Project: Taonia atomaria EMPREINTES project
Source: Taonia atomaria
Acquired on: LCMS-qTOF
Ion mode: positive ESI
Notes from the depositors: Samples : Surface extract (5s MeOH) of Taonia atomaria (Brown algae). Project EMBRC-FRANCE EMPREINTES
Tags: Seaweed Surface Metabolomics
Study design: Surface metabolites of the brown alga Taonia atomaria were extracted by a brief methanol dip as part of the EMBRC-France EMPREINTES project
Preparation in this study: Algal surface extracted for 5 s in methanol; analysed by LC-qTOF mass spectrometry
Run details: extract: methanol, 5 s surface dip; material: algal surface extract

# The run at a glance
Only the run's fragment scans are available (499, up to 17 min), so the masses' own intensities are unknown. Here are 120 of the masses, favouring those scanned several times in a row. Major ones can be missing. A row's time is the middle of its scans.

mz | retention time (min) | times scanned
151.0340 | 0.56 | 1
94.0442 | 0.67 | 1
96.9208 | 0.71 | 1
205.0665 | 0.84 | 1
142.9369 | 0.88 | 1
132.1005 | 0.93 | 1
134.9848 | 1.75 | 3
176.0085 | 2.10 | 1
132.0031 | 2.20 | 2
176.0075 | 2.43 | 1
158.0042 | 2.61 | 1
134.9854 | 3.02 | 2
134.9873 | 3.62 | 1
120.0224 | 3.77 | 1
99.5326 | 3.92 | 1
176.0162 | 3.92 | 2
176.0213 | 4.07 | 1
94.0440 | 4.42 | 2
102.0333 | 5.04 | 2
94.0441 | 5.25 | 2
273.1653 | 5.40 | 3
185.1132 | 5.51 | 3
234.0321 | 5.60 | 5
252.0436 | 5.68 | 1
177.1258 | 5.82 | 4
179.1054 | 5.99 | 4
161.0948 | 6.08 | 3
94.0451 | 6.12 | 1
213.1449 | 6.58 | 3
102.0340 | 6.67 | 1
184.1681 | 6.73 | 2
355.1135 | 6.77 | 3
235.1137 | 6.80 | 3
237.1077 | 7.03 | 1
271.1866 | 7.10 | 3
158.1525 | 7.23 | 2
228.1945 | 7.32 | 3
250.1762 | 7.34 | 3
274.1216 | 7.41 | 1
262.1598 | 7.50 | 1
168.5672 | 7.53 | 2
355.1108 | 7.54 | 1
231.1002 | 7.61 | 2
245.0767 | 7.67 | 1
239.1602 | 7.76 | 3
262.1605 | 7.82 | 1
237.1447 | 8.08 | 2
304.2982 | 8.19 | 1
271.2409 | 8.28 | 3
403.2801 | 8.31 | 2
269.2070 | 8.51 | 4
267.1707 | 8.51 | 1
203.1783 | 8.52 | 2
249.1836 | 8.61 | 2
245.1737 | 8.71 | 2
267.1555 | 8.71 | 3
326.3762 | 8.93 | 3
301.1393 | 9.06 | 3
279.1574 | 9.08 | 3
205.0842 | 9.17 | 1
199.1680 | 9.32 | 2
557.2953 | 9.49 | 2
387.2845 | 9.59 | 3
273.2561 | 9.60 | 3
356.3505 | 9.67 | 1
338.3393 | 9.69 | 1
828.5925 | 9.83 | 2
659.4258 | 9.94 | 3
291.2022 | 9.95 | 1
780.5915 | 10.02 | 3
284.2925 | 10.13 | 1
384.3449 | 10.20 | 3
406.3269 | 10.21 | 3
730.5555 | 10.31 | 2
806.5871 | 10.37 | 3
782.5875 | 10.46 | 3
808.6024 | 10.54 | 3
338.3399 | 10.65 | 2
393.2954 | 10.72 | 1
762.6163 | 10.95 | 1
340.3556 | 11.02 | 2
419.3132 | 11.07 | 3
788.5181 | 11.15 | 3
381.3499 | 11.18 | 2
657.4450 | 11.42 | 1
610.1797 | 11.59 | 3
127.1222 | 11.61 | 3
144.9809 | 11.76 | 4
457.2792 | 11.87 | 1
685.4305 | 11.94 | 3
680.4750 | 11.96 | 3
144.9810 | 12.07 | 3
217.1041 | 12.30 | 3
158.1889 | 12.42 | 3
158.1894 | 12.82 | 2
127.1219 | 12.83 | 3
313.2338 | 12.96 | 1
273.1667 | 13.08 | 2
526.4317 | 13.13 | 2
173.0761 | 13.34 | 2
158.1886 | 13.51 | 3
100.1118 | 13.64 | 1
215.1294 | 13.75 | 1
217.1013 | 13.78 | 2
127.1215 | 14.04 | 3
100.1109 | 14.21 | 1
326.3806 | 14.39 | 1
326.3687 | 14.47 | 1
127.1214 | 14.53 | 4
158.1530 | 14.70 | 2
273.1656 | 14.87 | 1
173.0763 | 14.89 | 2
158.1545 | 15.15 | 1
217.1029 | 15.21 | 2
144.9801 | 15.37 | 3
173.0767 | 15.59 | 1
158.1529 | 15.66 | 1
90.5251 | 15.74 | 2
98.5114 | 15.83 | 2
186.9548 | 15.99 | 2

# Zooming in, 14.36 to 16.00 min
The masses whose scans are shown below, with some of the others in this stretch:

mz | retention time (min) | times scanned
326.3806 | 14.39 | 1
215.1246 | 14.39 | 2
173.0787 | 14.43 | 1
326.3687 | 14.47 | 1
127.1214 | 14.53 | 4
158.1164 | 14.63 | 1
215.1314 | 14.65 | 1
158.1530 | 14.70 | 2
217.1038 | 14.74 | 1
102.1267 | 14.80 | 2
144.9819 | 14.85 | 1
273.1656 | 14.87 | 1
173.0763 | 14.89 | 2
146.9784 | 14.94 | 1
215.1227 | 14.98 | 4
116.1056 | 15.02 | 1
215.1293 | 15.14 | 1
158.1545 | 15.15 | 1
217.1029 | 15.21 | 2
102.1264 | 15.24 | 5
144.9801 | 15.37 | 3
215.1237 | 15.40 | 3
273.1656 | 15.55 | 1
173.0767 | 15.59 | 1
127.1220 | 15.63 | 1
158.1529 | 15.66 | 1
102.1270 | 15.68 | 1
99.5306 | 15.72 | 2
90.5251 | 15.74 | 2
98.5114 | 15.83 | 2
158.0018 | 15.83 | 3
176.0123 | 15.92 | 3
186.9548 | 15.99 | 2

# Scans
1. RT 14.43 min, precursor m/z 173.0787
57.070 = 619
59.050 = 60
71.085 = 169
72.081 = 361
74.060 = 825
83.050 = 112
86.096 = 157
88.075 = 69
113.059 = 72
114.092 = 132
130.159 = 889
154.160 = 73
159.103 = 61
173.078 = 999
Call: Low-mass fragments fit 71.085 C5H11+, 59.050 C3H7O+, 57.070 C4H9+. No formula scored well. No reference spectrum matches.

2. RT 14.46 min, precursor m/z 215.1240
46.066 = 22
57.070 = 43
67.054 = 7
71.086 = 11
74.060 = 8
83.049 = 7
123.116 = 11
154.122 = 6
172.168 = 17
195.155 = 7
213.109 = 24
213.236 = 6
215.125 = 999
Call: Best ion formula, uncertain: C9H20NaO4+.

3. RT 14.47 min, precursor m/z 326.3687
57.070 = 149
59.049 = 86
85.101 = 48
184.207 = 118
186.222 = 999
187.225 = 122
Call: Low-mass fragments fit 59.049 C3H7O+, 57.070 C4H9+. No formula scored well. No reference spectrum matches.

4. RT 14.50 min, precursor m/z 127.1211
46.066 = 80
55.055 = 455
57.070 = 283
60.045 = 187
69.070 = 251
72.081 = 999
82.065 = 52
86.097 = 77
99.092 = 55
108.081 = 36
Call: Likely formula C7H14N2 ([M+H]+, ion C7H15N2+).
Assigned peaks:
  46.066 C2H8N+ (loss of C5H7N)
  55.055 C4H7+ (loss of C3H8N2)
  57.070 C4H9+ (loss of C3H6N2)
  69.070 C5H9+ (loss of C2H6N2)
  72.081 C4H10N+ (loss of C3H5N)
  82.065 C5H8N+ (loss of C2H7N)
  86.097 C5H12N+ (loss of C2H3N)
  99.092 C5H11N2+ (loss of C2H4)
Chance of each structure for C7H14N2 [M+H]+:
  0.06 N'-butyl-N-ethylmethanediimine, CCCCN=C=NCC
  0.06 CCN=C=NCC(C)C (in silico)
  0.03 N-butan-2-ylidene-N'-ethylmethanimidamide, CCN=CN=C(C)CC
  0.03 N'-tert-butyl-N-ethylmethanediimine, CCN=C=NC(C)(C)C
  0.82 none of these

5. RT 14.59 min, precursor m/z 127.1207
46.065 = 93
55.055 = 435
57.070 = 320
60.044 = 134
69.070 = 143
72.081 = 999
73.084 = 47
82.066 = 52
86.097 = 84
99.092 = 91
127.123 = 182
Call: Low-mass fragments fit 46.065 C2H8N+. No formula scored well. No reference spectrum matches.

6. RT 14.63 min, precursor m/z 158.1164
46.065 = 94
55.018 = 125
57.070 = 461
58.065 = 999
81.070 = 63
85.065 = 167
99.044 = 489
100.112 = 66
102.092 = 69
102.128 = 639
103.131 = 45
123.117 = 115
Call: Composition C8H16NO2+; not identified further.
Assigned peaks:
  46.065 C2H8N+
  55.018 C3H3O+
  57.070 C4H9+
  58.065 C3H8N+
  81.070 C6H9+ (loss of C2H7NO2)
  85.065 C5H9O+ (loss of C3H7NO)
  99.044 C5H7O2+ (loss of C3H9N)
  100.112 C6H14N+ (loss of C2H2O2)
  102.092 C5H12NO+ (loss of C3H4O)
  102.128 C6H16N+ (loss of C2O2)
Chance of each structure for C8H16NO2 [M]+:
  0.13 trimethyl(2-prop-2-enoyloxyethyl)azanium, C=CC(=O)OCC[N+](C)(C)C
  0.87 none of these

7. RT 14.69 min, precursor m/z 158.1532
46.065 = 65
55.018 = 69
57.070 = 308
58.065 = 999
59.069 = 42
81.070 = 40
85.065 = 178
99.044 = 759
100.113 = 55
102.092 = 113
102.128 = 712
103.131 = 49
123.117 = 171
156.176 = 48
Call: Tentatively 2,2,6,6-Tetramethyl-4-piperidinol, CC1(C)CC(O)CC(C)(C)N1 (C9H19NO, [M+H]+). A better scan would help confirm this.
Assigned peaks:
  46.065 C2H8N+
  55.018 C3H3O+
  57.070 C4H9+
  58.065 C3H8N+
  85.065 C5H9O+ (loss of C4H11N)
  100.113 C6H14N+ (loss of C3H6O)
  102.092 C5H12NO+ (loss of C4H8)
  102.128 C6H16N+ (loss of C3H4O)
  123.117 C9H15+ (loss of H2O + NH3)
Chance of each structure for C9H19NO [M+H]+:
  0.56 2,2,6,6-Tetramethyl-4-piperidinol, CC1(C)CC(O)CC(C)(C)N1
  0.44 none of these

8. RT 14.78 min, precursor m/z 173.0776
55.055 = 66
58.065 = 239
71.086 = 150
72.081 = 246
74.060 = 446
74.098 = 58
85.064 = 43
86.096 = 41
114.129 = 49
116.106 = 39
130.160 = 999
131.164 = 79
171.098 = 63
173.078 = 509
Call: Low-mass fragments fit 71.086 C5H11+. No formula scored well. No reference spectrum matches.

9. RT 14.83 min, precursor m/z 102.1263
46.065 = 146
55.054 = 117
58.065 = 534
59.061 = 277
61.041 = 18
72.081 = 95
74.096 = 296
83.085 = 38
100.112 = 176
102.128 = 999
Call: Likely formula C6H15N ([M+H]+, ion C6H16N+). Class: Organonitrogen compounds.
Assigned peaks:
  46.065 C2H8N+ (loss of C4H8)
  55.054 C4H7+
  58.065 C3H8N+ (loss of C3H8)
  72.081 C4H10N+ (loss of C2H6)
  74.096 C4H12N+ (loss of C2H4)
  102.128 C6H16N+ precursor
Chance of each structure for C6H15N [M+H]+:
  0.35 Triethylamine, CCN(CC)CC
  0.10 hexylamine, CCCCCCN
  0.55 none of these

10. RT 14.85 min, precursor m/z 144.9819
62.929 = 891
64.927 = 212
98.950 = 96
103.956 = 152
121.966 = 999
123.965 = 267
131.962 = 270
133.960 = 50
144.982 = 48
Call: Reads as inorganic or metal-containing ion.

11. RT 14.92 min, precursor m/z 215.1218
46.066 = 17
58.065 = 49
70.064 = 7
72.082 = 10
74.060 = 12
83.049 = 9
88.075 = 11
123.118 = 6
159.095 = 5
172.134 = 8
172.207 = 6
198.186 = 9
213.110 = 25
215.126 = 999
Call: Low-mass fragments fit 123.118 C9H15+, 88.075 C4H10NO+, 74.060 C3H8NO+, 72.082 C4H10N+, 70.064 C4H8N+, 58.065 C3H8N+, 46.066 C2H8N+. Commonly read as 70.064 (proline immonium), though other structures fit. No formula scored well. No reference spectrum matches.

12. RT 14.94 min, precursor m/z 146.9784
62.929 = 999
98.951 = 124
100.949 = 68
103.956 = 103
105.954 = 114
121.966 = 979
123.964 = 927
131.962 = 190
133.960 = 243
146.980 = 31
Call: Reads as inorganic or metal-containing ion.

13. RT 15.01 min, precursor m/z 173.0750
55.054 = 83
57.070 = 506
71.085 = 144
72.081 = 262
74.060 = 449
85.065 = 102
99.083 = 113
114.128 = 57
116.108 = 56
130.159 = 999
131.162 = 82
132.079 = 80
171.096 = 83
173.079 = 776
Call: Low-mass fragments fit 74.060 C3H8NO+, 72.081 C4H10N+, 71.085 C5H11+, 57.070 C4H9+, 55.054 C4H7+. No formula scored well. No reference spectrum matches.

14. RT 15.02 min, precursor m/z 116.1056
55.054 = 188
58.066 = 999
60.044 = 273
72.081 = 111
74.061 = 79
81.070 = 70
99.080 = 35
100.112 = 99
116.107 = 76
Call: Best ion formula, uncertain: C6H14NO+.
Assigned peaks:
  55.054 C4H7+ (loss of C2H7NO)
  58.066 C3H8N+ (loss of C3H6O)
  60.044 C2H6NO+ (loss of C4H8)
  72.081 C4H10N+ (loss of C2H4O)
  74.061 C3H8NO+ (loss of C3H6)
  81.070 C6H9+ (loss of H2O + NH3)
  116.107 C6H14NO+ precursor

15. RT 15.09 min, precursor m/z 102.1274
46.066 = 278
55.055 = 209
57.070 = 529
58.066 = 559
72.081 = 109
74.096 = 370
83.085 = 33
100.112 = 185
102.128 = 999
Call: Composition C6H16N+; not identified further. Class: Organonitrogen compounds.
Assigned peaks:
  46.066 C2H8N+ (loss of C4H8)
  55.055 C4H7+
  57.070 C4H9+ (loss of C2H7N)
  58.066 C3H8N+ (loss of C3H8)
  72.081 C4H10N+ (loss of C2H6)
  74.096 C4H12N+ (loss of C2H4)
  102.128 C6H16N+ precursor

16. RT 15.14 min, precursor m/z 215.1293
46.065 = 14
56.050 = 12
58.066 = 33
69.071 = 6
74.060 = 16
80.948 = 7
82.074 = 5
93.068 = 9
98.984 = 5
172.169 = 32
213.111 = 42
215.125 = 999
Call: Low-mass fragments fit 69.071 C5H9+, 56.050 C3H6N+. No formula scored well. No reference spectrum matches.

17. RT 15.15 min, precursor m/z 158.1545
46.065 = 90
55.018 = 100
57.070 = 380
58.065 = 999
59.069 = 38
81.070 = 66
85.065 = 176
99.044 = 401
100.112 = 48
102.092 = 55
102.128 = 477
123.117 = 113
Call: Low-mass fragments fit 102.128 C6H16N+, 58.065 C3H8N+, 57.070 C4H9+, 46.065 C2H8N+. No formula scored well. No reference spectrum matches.

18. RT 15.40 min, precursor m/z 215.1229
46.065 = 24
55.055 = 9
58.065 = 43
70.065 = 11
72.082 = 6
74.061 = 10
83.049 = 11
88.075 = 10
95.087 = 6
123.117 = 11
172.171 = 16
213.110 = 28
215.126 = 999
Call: Low-mass fragments fit 123.117 C9H15+, 95.087 C7H11+, 88.075 C4H10NO+, 74.061 C3H8NO+, 70.065 C4H8N+, 58.065 C3H8N+, 55.055 C4H7+, 46.065 C2H8N+. Commonly read as 70.065 (proline immonium), though other structures fit. No formula scored well. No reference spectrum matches.

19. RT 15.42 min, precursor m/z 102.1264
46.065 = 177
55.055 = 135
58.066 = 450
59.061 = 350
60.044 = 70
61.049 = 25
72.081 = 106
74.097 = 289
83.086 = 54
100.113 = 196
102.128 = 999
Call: Likely formula C6H15N ([M+H]+, ion C6H16N+). Class: Organonitrogen compounds.
Assigned peaks:
  46.065 C2H8N+ (loss of C4H8)
  55.055 C4H7+
  58.066 C3H8N+ (loss of C3H8)
  72.081 C4H10N+ (loss of C2H6)
  74.097 C4H12N+ (loss of C2H4)
  102.128 C6H16N+ precursor
Chance of each structure for C6H15N [M+H]+:
  0.36 Triethylamine, CCN(CC)CC
  0.10 hexylamine, CCCCCCN
  0.54 none of these

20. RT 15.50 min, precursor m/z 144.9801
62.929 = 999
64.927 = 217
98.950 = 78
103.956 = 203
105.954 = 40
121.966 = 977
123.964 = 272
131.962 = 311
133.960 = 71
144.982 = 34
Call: Reads as inorganic or metal-containing ion.

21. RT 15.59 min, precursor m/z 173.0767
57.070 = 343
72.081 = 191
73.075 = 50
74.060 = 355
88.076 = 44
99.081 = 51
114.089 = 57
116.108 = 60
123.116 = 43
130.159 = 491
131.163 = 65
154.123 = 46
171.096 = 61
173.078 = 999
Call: Low-mass fragments fit 57.070 C4H9+. No formula scored well. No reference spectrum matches.

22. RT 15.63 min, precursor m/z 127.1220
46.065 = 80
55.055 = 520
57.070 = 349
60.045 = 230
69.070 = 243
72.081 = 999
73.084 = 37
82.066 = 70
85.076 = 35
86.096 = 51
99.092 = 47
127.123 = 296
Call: Likely formula C7H14N2 ([M+H]+, ion C7H15N2+).
Assigned peaks:
  46.065 C2H8N+ (loss of C5H7N)
  55.055 C4H7+ (loss of C3H8N2)
  57.070 C4H9+ (loss of C3H6N2)
  69.070 C5H9+ (loss of C2H6N2)
  72.081 C4H10N+ (loss of C3H5N)
  82.066 C5H8N+ (loss of C2H7N)
  86.096 C5H12N+ (loss of C2H3N)
  99.092 C5H11N2+ (loss of C2H4)
  127.123 C7H15N2+ precursor
Chance of each structure for C7H14N2 [M+H]+:
  0.06 N'-butyl-N-ethylmethanediimine, CCCCN=C=NCC
  0.06 CCN=C=NCC(C)C (in silico)
  0.03 N-butan-2-ylidene-N'-ethylmethanimidamide, CCN=CN=C(C)CC
  0.03 N'-tert-butyl-N-ethylmethanediimine, CCN=C=NC(C)(C)C
  0.82 none of these

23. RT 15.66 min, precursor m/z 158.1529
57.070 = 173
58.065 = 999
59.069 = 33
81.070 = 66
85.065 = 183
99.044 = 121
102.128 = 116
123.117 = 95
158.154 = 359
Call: Tentatively 2,2,6,6-Tetramethyl-4-piperidinol, CC1(C)CC(O)CC(C)(C)N1 (C9H19NO, [M+H]+). A better scan would help confirm this.
Assigned peaks:
  57.070 C4H9+
  58.065 C3H8N+
  81.070 C6H9+
  85.065 C5H9O+ (loss of C4H11N)
  102.128 C6H16N+ (loss of C3H4O)
  123.117 C9H15+ (loss of H2O + NH3)
  158.154 C9H20NO+ precursor
Chance of each structure for C9H19NO [M+H]+:
  0.55 2,2,6,6-Tetramethyl-4-piperidinol, CC1(C)CC(O)CC(C)(C)N1
  0.45 none of these

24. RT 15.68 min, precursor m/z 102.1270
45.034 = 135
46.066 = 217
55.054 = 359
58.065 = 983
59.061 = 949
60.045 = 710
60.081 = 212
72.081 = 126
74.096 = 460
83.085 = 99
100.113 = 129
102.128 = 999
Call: Likely formula C6H15N ([M+H]+, ion C6H16N+). Class: Organonitrogen compounds.
Assigned peaks:
  46.066 C2H8N+ (loss of C4H8)
  55.054 C4H7+
  58.065 C3H8N+ (loss of C3H8)
  60.081 C3H10N+ (loss of C3H6)
  72.081 C4H10N+ (loss of C2H6)
  74.096 C4H12N+ (loss of C2H4)
  102.128 C6H16N+ precursor
Chance of each structure for C6H15N [M+H]+:
  0.36 Triethylamine, CCN(CC)CC
  0.10 hexylamine, CCCCCCN
  0.54 none of these

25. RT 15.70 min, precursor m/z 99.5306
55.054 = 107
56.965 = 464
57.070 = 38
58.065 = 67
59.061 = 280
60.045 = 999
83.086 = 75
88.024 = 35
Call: No formula scored well. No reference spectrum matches.

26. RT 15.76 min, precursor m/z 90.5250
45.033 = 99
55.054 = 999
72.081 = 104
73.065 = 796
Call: No formula scored well. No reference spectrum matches.

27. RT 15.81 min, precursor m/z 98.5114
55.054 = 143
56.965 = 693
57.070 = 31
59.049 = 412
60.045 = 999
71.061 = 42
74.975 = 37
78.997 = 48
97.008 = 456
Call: No formula scored well. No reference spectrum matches.

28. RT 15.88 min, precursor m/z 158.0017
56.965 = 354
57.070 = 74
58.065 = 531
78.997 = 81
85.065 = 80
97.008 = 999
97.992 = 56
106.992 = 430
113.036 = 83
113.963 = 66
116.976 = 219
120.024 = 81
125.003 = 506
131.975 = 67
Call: No formula scored well. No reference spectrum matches.

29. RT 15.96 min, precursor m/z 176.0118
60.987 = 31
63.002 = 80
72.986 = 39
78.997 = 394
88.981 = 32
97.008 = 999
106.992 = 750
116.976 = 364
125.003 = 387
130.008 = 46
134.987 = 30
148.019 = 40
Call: Formula C4H5N3O3S ([M+H]+), rings plus double bonds: 4. No structure assigned.
Assigned peaks:
  116.976 C2HN2O2S+ (loss of C2H5NO)
  130.008 C3H4N3OS+ (loss of CH2O2)

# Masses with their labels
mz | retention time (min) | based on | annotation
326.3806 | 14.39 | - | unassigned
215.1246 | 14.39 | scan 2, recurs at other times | tentatively C9H20NaO4+ (perhaps background, or a peak's tail)
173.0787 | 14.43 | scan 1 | unassigned
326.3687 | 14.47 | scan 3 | unassigned
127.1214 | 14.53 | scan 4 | probably C7H14N2 [M+H]+
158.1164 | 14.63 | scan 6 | C8H16NO2+
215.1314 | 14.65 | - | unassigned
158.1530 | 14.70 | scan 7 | tentatively 2,2,6,6-Tetramethyl-4-piperidinol, C9H19NO [M+H]+, usually a lab contaminant
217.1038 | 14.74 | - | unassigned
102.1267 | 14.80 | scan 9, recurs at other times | probably C6H15N [M+H]+ (perhaps background, or a peak's tail)
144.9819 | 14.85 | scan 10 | probably an inorganic or metal-containing ion
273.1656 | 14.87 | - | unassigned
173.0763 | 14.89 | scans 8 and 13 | unassigned
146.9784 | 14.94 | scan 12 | probably an inorganic or metal-containing ion
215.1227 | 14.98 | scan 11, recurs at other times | unassigned (perhaps background, or a peak's tail)
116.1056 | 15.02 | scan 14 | tentatively C6H14NO+
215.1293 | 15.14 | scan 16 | unassigned
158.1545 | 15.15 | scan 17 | unassigned
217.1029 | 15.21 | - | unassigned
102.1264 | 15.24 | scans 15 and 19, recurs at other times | probably C6H15N [M+H]+ (perhaps background, or a peak's tail)
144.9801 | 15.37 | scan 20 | probably an inorganic or metal-containing ion
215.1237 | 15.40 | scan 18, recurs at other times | unassigned (perhaps background, or a peak's tail)
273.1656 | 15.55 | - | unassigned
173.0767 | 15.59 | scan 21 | unassigned
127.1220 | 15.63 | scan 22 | probably C7H14N2 [M+H]+
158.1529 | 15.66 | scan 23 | tentatively 2,2,6,6-Tetramethyl-4-piperidinol, C9H19NO [M+H]+, usually a lab contaminant
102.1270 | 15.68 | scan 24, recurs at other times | probably C6H15N [M+H]+ (perhaps background, or a peak's tail)
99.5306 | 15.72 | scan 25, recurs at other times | unassigned (perhaps background, or a peak's tail)
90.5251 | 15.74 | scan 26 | unassigned
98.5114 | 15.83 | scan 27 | unassigned
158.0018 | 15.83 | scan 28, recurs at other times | unassigned (perhaps background, or a peak's tail)
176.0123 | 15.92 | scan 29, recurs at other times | probably C4H5N3O3S [M+H]+ (perhaps background, or a peak's tail)
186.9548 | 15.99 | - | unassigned